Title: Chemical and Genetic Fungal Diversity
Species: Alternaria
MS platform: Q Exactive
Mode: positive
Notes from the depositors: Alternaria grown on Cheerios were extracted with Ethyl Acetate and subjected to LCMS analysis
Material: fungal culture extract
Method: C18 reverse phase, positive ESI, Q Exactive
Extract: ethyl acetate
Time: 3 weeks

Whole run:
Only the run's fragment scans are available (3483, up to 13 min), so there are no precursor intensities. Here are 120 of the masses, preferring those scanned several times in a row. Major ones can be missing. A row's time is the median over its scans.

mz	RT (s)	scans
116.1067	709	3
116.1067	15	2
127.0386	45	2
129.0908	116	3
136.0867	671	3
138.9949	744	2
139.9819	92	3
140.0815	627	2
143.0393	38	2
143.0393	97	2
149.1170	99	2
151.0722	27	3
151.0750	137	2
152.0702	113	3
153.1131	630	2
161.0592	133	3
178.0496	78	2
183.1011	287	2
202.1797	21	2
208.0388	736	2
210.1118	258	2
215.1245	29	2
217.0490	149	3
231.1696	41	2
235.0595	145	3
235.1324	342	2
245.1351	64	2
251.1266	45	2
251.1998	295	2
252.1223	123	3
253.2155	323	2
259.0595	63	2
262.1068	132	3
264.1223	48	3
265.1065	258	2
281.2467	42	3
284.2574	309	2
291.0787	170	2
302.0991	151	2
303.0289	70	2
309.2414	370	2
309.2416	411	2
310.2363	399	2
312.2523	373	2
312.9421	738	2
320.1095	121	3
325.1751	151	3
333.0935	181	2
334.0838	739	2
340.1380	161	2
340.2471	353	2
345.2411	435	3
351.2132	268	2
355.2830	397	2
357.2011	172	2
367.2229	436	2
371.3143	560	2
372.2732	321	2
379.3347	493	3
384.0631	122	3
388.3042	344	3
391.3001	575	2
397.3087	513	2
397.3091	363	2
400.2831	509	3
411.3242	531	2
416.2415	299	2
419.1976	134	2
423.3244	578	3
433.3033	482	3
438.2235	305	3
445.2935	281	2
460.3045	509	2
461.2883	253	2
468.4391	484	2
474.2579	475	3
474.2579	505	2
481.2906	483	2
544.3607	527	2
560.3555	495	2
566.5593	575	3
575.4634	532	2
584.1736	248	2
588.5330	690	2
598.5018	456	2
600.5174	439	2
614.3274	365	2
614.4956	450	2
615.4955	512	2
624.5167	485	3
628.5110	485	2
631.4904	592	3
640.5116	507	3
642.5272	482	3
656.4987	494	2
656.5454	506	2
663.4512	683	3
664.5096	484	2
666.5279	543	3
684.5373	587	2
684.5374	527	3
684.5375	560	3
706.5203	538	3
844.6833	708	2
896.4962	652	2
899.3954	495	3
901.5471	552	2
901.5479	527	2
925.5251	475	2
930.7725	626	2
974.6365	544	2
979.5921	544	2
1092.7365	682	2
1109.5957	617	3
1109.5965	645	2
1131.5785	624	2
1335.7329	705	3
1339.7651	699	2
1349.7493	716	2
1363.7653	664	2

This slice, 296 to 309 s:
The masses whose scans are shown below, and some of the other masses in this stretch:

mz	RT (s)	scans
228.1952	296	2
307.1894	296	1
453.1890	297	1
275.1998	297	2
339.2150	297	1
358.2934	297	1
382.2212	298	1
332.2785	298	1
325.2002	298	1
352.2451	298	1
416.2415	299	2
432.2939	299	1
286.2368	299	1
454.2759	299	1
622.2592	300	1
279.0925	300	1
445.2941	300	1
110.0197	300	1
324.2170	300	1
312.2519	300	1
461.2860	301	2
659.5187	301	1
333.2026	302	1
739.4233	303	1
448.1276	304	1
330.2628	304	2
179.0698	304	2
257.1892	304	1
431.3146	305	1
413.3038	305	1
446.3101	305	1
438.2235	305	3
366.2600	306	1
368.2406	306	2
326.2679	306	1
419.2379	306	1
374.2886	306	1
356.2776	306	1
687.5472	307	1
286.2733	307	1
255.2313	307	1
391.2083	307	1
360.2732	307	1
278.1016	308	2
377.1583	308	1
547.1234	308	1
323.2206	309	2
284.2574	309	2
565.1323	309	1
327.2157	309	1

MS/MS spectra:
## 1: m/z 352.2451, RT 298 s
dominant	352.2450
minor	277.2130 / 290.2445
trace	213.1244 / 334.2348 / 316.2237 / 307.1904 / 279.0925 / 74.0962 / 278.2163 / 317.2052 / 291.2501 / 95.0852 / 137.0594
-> Likely formula C18H35NO4 ([M+Na]+, ion C18H35NNaO4+).
Fragment ions:
  m/z 74.0962 C4H12N+
  m/z 95.0852 C7H11+
  m/z 137.0594 C8H9O2+
  m/z 277.2130 C16H30NaO2+
  m/z 290.2445 C17H33NNaO+
  m/z 334.2348 C18H33NNaO3+
  m/z 352.2450 C18H35NNaO4+ (precursor)

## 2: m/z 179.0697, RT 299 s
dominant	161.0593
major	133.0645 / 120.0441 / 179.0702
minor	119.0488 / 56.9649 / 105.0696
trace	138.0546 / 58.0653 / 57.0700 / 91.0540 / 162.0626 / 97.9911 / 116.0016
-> Likely formula C10H10O3 ([M+H]+, ion C10H11O3+).
Fragment ions:
  m/z 91.0540 C7H7+
  m/z 105.0696 C8H9+
  m/z 119.0488 C8H7O+
  m/z 133.0645 C9H9O+
  m/z 161.0593 C10H9O2+
  m/z 179.0702 C10H11O3+ (precursor)

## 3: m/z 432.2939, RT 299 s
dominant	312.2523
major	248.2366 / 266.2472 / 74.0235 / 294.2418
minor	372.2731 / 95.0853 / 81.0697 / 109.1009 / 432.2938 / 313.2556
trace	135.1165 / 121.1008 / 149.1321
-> Likely formula C22H41NO7 ([M+H]+, ion C22H42NO7+).
Fragment ions:
  m/z 74.0235 C2H4NO2+
  m/z 81.0697 C6H9+
  m/z 95.0853 C7H11+
  m/z 109.1009 C8H13+
  m/z 135.1165 C10H15+
  m/z 149.1321 C11H17+
  m/z 248.2366 C17H30N+
  m/z 266.2472 C17H32NO+
  m/z 294.2418 C18H32NO2+
  m/z 312.2523 C18H34NO3+
  m/z 372.2731 C20H38NO5+
  m/z 432.2938 C22H42NO7+ (precursor)

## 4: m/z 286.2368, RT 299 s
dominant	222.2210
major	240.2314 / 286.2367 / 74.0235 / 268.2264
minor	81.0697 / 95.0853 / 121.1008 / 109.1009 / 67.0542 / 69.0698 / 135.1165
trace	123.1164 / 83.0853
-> Likely formula C16H31NO3 ([M+H]+, ion C16H32NO3+).
Fragment ions:
  m/z 67.0542 C5H7+
  m/z 69.0698 C5H9+
  m/z 74.0235 C2H4NO2+
  m/z 81.0697 C6H9+
  m/z 83.0853 C6H11+
  m/z 95.0853 C7H11+
  m/z 109.1009 C8H13+
  m/z 123.1164 C9H15+
  m/z 135.1165 C10H15+
  m/z 222.2210 C15H28N+
  m/z 240.2314 C15H30NO+
  m/z 268.2264 C16H30NO2+
  m/z 286.2367 C16H32NO3+ (precursor)

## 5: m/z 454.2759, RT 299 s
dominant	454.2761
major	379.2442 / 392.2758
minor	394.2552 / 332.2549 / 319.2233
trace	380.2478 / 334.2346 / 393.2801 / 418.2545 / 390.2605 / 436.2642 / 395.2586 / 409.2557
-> Appears at about the same time as scan 3, and the two masses fit one molecule, C22H41NO7, as [M+H]+ there and [M+Na]+ here. The ion is then C22H41NNaO7+.
Fragment ions:
  m/z 319.2233 C18H32NaO3+
  m/z 332.2549 C19H35NNaO2+
  m/z 334.2346 C18H33NNaO3+
  m/z 379.2442 C20H36NaO5+
  m/z 390.2605 C21H37NNaO4+
  m/z 392.2758 C21H39NNaO4+
  m/z 394.2552 C20H37NNaO5+
  m/z 409.2557 C21H38NaO6+
  m/z 454.2761 C22H41NNaO7+ (precursor)
Possible structures for C22H41NO7 [M+Na]+ (probability):
  Sphingofungin C, CCCCCCC(O)CCCCCCC=CC(OC(C)=O)C(O)C(O)C(N)C(=O)O 8%
  4-acetyloxy-2-amino-3,5,14-trihydroxyicos-6-enoic acid, CCCCCCC(O)CCCCCCC=CC(O)C(OC(C)=O)C(O)C(N)C(=O)O 4%
  something else 88%

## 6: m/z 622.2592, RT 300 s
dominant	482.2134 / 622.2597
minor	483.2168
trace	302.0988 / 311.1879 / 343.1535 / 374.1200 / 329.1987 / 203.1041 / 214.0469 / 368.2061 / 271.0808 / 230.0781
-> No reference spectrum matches. Candidate ion formulas, none certain: C29H40N3O12+, score 0.09.

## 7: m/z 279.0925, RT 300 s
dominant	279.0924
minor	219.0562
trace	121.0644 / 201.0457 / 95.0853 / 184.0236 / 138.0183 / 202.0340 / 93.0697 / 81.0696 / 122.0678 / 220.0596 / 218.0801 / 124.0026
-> Ion formula probably C18H16OP+. This scan alone may not settle the call.

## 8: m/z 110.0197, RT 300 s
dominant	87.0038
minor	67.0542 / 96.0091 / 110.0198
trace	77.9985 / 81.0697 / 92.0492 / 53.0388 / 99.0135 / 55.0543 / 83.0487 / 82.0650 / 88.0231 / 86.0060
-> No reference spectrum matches. No formula scored well.

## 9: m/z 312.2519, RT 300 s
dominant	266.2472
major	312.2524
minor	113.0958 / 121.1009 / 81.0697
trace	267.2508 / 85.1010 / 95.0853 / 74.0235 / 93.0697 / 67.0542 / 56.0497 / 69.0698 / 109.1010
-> Composition C18H34NO3+; not identified further.
Fragment ions:
  m/z 56.0497 C3H6N+
  m/z 67.0542 C5H7+
  m/z 69.0698 C5H9+
  m/z 74.0235 C2H4NO2+
  m/z 81.0697 C6H9+
  m/z 85.1010 C6H13+
  m/z 93.0697 C7H9+
  m/z 95.0853 C7H11+
  m/z 109.1010 C8H13+
  m/z 113.0958 C7H13O+
  m/z 266.2472 C17H32NO+
  m/z 312.2524 C18H34NO3+ (precursor)

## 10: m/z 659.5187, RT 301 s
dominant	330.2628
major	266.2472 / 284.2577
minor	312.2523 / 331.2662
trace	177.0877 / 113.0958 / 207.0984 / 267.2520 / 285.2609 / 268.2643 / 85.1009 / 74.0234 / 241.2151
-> Elutes with scan 1, and together they fit one molecule, C18H35NO4, as [M+Na]+ there and [2M+H]+ here. That would make the ion C36H71N2O8+.
Fragment ions:
  m/z 113.0958 C7H13O+
  m/z 266.2472 C17H32NO+
  m/z 284.2577 C17H34NO2+
  m/z 312.2523 C18H34NO3+
  m/z 330.2628 C18H36NO4+

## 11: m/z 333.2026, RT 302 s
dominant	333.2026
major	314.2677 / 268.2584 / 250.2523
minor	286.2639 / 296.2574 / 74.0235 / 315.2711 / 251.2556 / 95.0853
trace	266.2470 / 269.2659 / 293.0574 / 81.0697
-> Likely formula C18H30O4 ([M+Na]+, ion C18H30NaO4+). Much of the strong signal is not assigned to this ion.

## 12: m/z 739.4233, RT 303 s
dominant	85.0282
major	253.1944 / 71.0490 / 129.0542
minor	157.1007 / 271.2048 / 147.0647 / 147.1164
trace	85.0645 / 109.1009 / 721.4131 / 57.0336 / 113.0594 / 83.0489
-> Tentatively CC1OC(OC2C(OC3CCC4(C)C(=CCC5C4CCC4(C)C5CC5OC6(CCC(CO)CO6)C(C)C54)C3)OC(CO)C(O)C2O)C(O)C(O)C1O or a related isomer (C39H62O13, [M+H]+).
Fragment ions:
  m/z 57.0336 C3H5O+
  m/z 71.0490 C4H7O+
  m/z 83.0489 C5H7O+
  m/z 85.0282 C4H5O2+
  m/z 85.0645 C5H9O+
  m/z 109.1009 C8H13+
  m/z 113.0594 C6H9O2+
  m/z 129.0542 C6H9O3+
  m/z 147.0647 C6H11O4+
  m/z 147.1164 C11H15+
  m/z 157.1007 C12H13+
  m/z 253.1944 C19H25+
  m/z 271.2048 C19H27O+
  m/z 721.4131 C39H61O12+

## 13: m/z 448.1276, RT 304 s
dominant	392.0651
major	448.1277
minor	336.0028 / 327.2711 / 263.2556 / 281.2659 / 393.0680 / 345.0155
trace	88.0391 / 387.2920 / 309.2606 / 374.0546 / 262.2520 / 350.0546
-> Reads as metal adduct ion.

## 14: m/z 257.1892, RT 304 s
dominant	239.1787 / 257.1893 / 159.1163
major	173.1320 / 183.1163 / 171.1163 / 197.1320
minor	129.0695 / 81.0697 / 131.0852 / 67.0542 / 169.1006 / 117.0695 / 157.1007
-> Composition C18H25O+; not identified further.
Fragment ions:
  m/z 67.0542 C5H7+
  m/z 81.0697 C6H9+
  m/z 117.0695 C9H9+
  m/z 129.0695 C10H9+
  m/z 131.0852 C10H11+
  m/z 157.1007 C12H13+
  m/z 159.1163 C12H15+
  m/z 169.1006 C13H13+
  m/z 171.1163 C13H15+
  m/z 173.1320 C13H17+
  m/z 183.1163 C14H15+
  m/z 197.1320 C15H17+
  m/z 239.1787 C18H23+
  m/z 257.1893 C18H25O+ (precursor)

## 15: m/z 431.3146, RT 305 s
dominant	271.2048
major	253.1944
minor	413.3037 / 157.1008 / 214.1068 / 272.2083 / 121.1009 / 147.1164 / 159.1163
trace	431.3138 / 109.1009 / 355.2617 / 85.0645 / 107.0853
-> Composition C27H43O4+; not identified further. Likely class: Steroids and steroid derivatives.
Fragment ions:
  m/z 85.0645 C5H9O+
  m/z 107.0853 C8H11+
  m/z 109.1009 C8H13+
  m/z 147.1164 C11H15+
  m/z 157.1008 C12H13+
  m/z 159.1163 C12H15+
  m/z 253.1944 C19H25+
  m/z 271.2048 C19H27O+
  m/z 355.2617 C24H35O2+
  m/z 413.3037 C27H41O3+
  m/z 431.3138 C27H43O4+ (precursor)

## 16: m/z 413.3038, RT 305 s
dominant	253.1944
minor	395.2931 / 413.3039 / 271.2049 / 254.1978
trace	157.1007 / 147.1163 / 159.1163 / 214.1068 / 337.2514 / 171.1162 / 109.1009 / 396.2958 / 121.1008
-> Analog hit: diosgenin | CC1CCC2(OC1)OC1CC3C4CC=C5CC(O)CCC5(C)C4CCC3(C)C1C2C | [M+H-H2O]+ | delta +15.9949 | +O. That gives C27H41O3+. The link is tentative.
Fragment ions:
  m/z 109.1009 C8H13+
  m/z 147.1163 C11H15+
  m/z 157.1007 C12H13+
  m/z 159.1163 C12H15+
  m/z 171.1162 C13H15+
  m/z 253.1944 C19H25+
  m/z 271.2049 C19H27O+
  m/z 395.2931 C27H39O2+
  m/z 413.3039 C27H41O3+ (precursor)

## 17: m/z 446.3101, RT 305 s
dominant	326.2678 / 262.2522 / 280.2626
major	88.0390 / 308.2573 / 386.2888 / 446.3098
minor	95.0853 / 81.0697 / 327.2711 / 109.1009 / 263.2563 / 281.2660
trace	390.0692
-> Likely formula C23H43NO7 ([M+H]+, ion C23H44NO7+).
Fragment ions:
  m/z 81.0697 C6H9+
  m/z 88.0390 C3H6NO2+
  m/z 95.0853 C7H11+
  m/z 109.1009 C8H13+
  m/z 262.2522 C18H32N+
  m/z 280.2626 C18H34NO+
  m/z 308.2573 C19H34NO2+
  m/z 326.2678 C19H36NO3+
  m/z 386.2888 C21H40NO5+
  m/z 446.3098 C23H44NO7+ (precursor)

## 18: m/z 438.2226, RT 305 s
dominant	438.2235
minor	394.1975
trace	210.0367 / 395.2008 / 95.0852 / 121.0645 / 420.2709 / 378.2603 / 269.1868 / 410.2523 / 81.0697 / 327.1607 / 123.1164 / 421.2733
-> Likely formula C24H33NO5 ([M+Na]+, ion C24H33NNaO5+).
Fragment ions:
  m/z 210.0367 C7H9NNaO5+
  m/z 394.1975 C22H29NNaO4+
  m/z 438.2235 C24H33NNaO5+ (precursor)

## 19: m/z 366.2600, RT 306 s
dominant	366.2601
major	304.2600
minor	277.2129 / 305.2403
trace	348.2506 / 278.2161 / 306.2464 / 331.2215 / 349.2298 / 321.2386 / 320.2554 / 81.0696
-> Likely formula C19H37NO4 ([M+Na]+, ion C19H37NNaO4+).
Fragment ions:
  m/z 277.2129 C16H30NaO2+
  m/z 304.2600 C18H35NNaO+
  m/z 348.2506 C19H35NNaO3+
  m/z 366.2601 C19H37NNaO4+ (precursor)

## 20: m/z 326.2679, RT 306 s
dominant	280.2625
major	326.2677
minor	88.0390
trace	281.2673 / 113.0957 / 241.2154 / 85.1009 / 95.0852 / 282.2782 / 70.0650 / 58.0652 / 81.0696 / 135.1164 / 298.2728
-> Composition C19H36NO3+; not identified further.
Fragment ions:
  m/z 58.0652 C3H8N+
  m/z 70.0650 C4H8N+
  m/z 85.1009 C6H13+
  m/z 88.0390 C3H6NO2+
  m/z 95.0852 C7H11+
  m/z 113.0957 C7H13O+
  m/z 241.2154 C15H29O2+
  m/z 280.2625 C18H34NO+
  m/z 282.2782 C18H36NO+
  m/z 326.2677 C19H36NO3+ (precursor)

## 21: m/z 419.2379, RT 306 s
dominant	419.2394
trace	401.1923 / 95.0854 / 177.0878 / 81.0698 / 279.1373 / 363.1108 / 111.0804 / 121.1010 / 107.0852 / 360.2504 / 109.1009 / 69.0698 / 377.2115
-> Ion formula probably C22H36NaO6+. This scan alone may not settle the call.
Fragment ions:
  m/z 69.0698 C5H9+
  m/z 81.0698 C6H9+
  m/z 95.0854 C7H11+
  m/z 107.0852 C8H11+
  m/z 109.1009 C8H13+
  m/z 111.0804 C7H11O+
  m/z 177.0878 C9H14NaO2+
  m/z 419.2394 C22H36NaO6+ (precursor)

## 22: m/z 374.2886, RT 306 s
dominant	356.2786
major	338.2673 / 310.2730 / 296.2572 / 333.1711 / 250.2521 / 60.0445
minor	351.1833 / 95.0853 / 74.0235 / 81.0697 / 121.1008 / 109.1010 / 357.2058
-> Likely formula C20H39NO5 ([M+H]+, ion C20H40NO5+).
Fragment ions:
  m/z 60.0445 C2H6NO+
  m/z 74.0235 C2H4NO2+
  m/z 81.0697 C6H9+
  m/z 95.0853 C7H11+
  m/z 109.1010 C8H13+
  m/z 250.2521 C17H32N+
  m/z 296.2572 C18H34NO2+
  m/z 310.2730 C19H36NO2+
  m/z 338.2673 C20H36NO3+
  m/z 356.2786 C20H38NO4+
Possible structures for C20H39NO5 [M+H]+ (probability):
  sphingofungin B1, CCCCCCC(O)CCCCCCC=CC(O)CC(O)C(N)C(=O)O 13%
  CCCCCCCCCCCCCCC(O)C(O)C(NC(C)=O)C(=O)O (in silico) 13%
  2-amino-3,4,5-trihydroxyicos-6-enoic acid, CCCCCCCCCCCCCC=CC(O)C(O)C(O)C(N)C(=O)O 3%
  something else 71%

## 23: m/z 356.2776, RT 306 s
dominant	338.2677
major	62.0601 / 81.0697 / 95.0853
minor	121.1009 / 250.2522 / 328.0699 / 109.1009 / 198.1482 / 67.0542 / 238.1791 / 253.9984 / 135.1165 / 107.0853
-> Ion formula probably C20H38NO4+.
Fragment ions:
  m/z 62.0601 C2H8NO+
  m/z 67.0542 C5H7+
  m/z 81.0697 C6H9+
  m/z 95.0853 C7H11+
  m/z 107.0853 C8H11+
  m/z 109.1009 C8H13+
  m/z 135.1165 C10H15+
  m/z 198.1482 C11H20NO2+
  m/z 238.1791 C14H24NO2+
  m/z 250.2522 C17H32N+
  m/z 338.2677 C20H36NO3+

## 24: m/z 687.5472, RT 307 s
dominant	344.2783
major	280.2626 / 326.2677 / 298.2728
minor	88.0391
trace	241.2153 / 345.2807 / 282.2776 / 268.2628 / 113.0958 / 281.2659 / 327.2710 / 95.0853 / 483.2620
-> Elutes with scan 19, and the two masses fit one molecule, C19H37NO4, as [M+Na]+ there and [2M+H]+ here. Without that clue: The ion at 344.2783 would be the monomer if this is a proton-bound dimer. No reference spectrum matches. No formula scored well. Small ions: 113.0958 C7H13O+, 88.0391 C3H6NO2+.

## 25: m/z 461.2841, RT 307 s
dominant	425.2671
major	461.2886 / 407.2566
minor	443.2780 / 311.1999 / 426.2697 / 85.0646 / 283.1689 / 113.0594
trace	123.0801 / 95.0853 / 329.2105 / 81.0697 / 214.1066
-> Ion formula probably C22H41N2O8+. This ion alone may not settle the call.

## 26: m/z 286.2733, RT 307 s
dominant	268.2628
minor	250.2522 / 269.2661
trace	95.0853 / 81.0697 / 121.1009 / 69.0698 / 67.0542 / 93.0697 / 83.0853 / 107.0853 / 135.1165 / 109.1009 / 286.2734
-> Likely formula C17H35NO2 ([M+H]+, ion C17H36NO2+). Likely class: Organooxygen compounds.
Fragment ions:
  m/z 67.0542 C5H7+
  m/z 69.0698 C5H9+
  m/z 81.0697 C6H9+
  m/z 83.0853 C6H11+
  m/z 93.0697 C7H9+
  m/z 95.0853 C7H11+
  m/z 250.2522 C17H32N+
  m/z 268.2628 C17H34NO+
  m/z 286.2734 C17H36NO2+ (precursor)

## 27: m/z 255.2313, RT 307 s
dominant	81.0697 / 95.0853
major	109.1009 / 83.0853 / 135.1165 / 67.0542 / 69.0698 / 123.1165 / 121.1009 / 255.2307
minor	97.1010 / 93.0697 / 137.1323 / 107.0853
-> Composition C16H31O2+; not identified further.
Fragment ions:
  m/z 67.0542 C5H7+
  m/z 69.0698 C5H9+
  m/z 81.0697 C6H9+
  m/z 83.0853 C6H11+
  m/z 93.0697 C7H9+
  m/z 95.0853 C7H11+
  m/z 97.1010 C7H13+
  m/z 107.0853 C8H11+
  m/z 109.1009 C8H13+
  m/z 123.1165 C9H15+
  m/z 135.1165 C10H15+
  m/z 137.1323 C10H17+
  m/z 255.2307 C16H31O2+ (precursor)

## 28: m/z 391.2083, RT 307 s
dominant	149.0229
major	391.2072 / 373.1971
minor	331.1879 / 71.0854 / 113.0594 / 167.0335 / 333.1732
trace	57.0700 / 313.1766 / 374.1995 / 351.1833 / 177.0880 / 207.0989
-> Likely formula C20H32O6 ([M+Na]+, ion C20H32NaO6+).
Fragment ions:
  m/z 57.0700 C4H9+
  m/z 71.0854 C5H11+
  m/z 113.0594 C6H9O2+
  m/z 149.0229 C8H5O3+
  m/z 167.0335 C8H7O4+
  m/z 177.0880 C9H14NaO2+
  m/z 207.0989 C10H16NaO3+
  m/z 313.1766 C18H26NaO3+
  m/z 331.1879 C18H28NaO4+
  m/z 373.1971 C20H30NaO5+
  m/z 391.2072 C20H32NaO6+ (precursor)

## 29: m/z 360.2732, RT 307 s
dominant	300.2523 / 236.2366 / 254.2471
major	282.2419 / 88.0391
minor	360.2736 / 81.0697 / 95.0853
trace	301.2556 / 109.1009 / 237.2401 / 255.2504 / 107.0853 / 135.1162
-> Likely formula C19H37NO5 ([M+H]+, ion C19H38NO5+).
Fragment ions:
  m/z 81.0697 C6H9+
  m/z 88.0391 C3H6NO2+
  m/z 95.0853 C7H11+
  m/z 107.0853 C8H11+
  m/z 109.1009 C8H13+
  m/z 135.1162 C10H15+
  m/z 236.2366 C16H30N+
  m/z 254.2471 C16H32NO+
  m/z 282.2419 C17H32NO2+
  m/z 300.2523 C17H34NO3+
  m/z 360.2736 C19H38NO5+ (precursor)

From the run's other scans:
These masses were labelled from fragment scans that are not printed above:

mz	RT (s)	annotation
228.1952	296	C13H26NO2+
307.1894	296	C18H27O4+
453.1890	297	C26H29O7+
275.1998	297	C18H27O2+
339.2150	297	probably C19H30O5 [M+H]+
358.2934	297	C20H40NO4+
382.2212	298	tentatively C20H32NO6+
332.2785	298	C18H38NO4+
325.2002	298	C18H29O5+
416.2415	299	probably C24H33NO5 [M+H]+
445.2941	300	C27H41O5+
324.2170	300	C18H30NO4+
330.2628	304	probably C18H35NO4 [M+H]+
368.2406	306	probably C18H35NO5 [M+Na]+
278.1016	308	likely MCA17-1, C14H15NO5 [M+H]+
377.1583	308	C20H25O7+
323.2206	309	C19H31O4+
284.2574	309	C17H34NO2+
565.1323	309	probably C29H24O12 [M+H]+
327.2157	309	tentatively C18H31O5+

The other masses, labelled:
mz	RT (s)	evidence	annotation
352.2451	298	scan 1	probably C18H35NO4 [M+Na]+
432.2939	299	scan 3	probably C22H41NO7 [M+H]+
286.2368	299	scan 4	probably C16H31NO3 [M+H]+
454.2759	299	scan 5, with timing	probably [M+Na]+ of the molecule that gives 432.2939 (C22H41NO7)
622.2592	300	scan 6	no label
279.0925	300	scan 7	tentatively C18H16OP+
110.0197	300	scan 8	no label
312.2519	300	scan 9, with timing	probably [M+H-H2O]+ of the molecule that gives 330.2628 (C18H35NO4)
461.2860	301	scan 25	tentatively C22H41N2O8+
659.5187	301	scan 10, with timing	probably [2M+H]+ of the molecule that gives 352.2451 (C18H35NO4)
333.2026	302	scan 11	probably C18H30O4 [M+Na]+ (the spectrum may be mixed)
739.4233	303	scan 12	tentatively CC1OC(OC2C(OC3CCC4(C)C(=CCC5C4CCC4(C)C5CC5OC6(CCC(CO)CO6)C(C)C54)C3)OC(CO)C(O)C2O)C(O)C(O)C1O or an isomer, C39H62O13 [M+H]+
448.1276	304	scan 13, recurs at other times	probably a metal adduct ion (perhaps background, or a peak's tail)
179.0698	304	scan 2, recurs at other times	probably C10H10O3 [M+H]+ (perhaps background, or a peak's tail)
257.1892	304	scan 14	C18H25O+
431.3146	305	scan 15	C27H43O4+
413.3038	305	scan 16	C27H41O3+
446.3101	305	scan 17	probably C23H43NO7 [M+H]+
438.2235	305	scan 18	probably C24H33NO5 [M+Na]+
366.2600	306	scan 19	probably C19H37NO4 [M+Na]+
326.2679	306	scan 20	C19H36NO3+
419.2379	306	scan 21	tentatively C22H36NaO6+
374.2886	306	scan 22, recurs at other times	probably C20H39NO5 [M+H]+ (perhaps background, or a peak's tail)
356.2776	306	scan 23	tentatively C20H38NO4+
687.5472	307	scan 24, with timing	probably [2M+H]+ of the molecule that gives 366.2600 (C19H37NO4)
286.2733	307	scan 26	probably C17H35NO2 [M+H]+
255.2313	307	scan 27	C16H31O2+
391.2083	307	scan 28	probably C20H32O6 [M+Na]+
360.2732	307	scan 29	probably C19H37NO5 [M+H]+
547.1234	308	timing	probably [M+H-H2O]+ of the molecule that gives 565.1323 (C29H24O12)

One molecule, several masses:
- At 298 s, 2 masses probably come from one molecule, C18H35NO4: 352.2451 [M+Na]+ and 659.5187 [2M+H]+.
- At 299 s, 2 masses probably come from one molecule, C22H41NO7: 432.2939 [M+H]+ and 454.2759 [M+Na]+.
- At 304 s, 2 masses probably come from one molecule, C18H35NO4: 330.2628 [M+H]+ and 312.2519 [M+H-H2O]+.
- At 306 s, 2 masses probably come from one molecule, C19H37NO4: 366.2600 [M+Na]+ and 687.5472 [2M+H]+.
- At 309 s, 2 masses probably come from one molecule, C29H24O12: 565.1323 [M+H]+ and 547.1234 [M+H-H2O]+.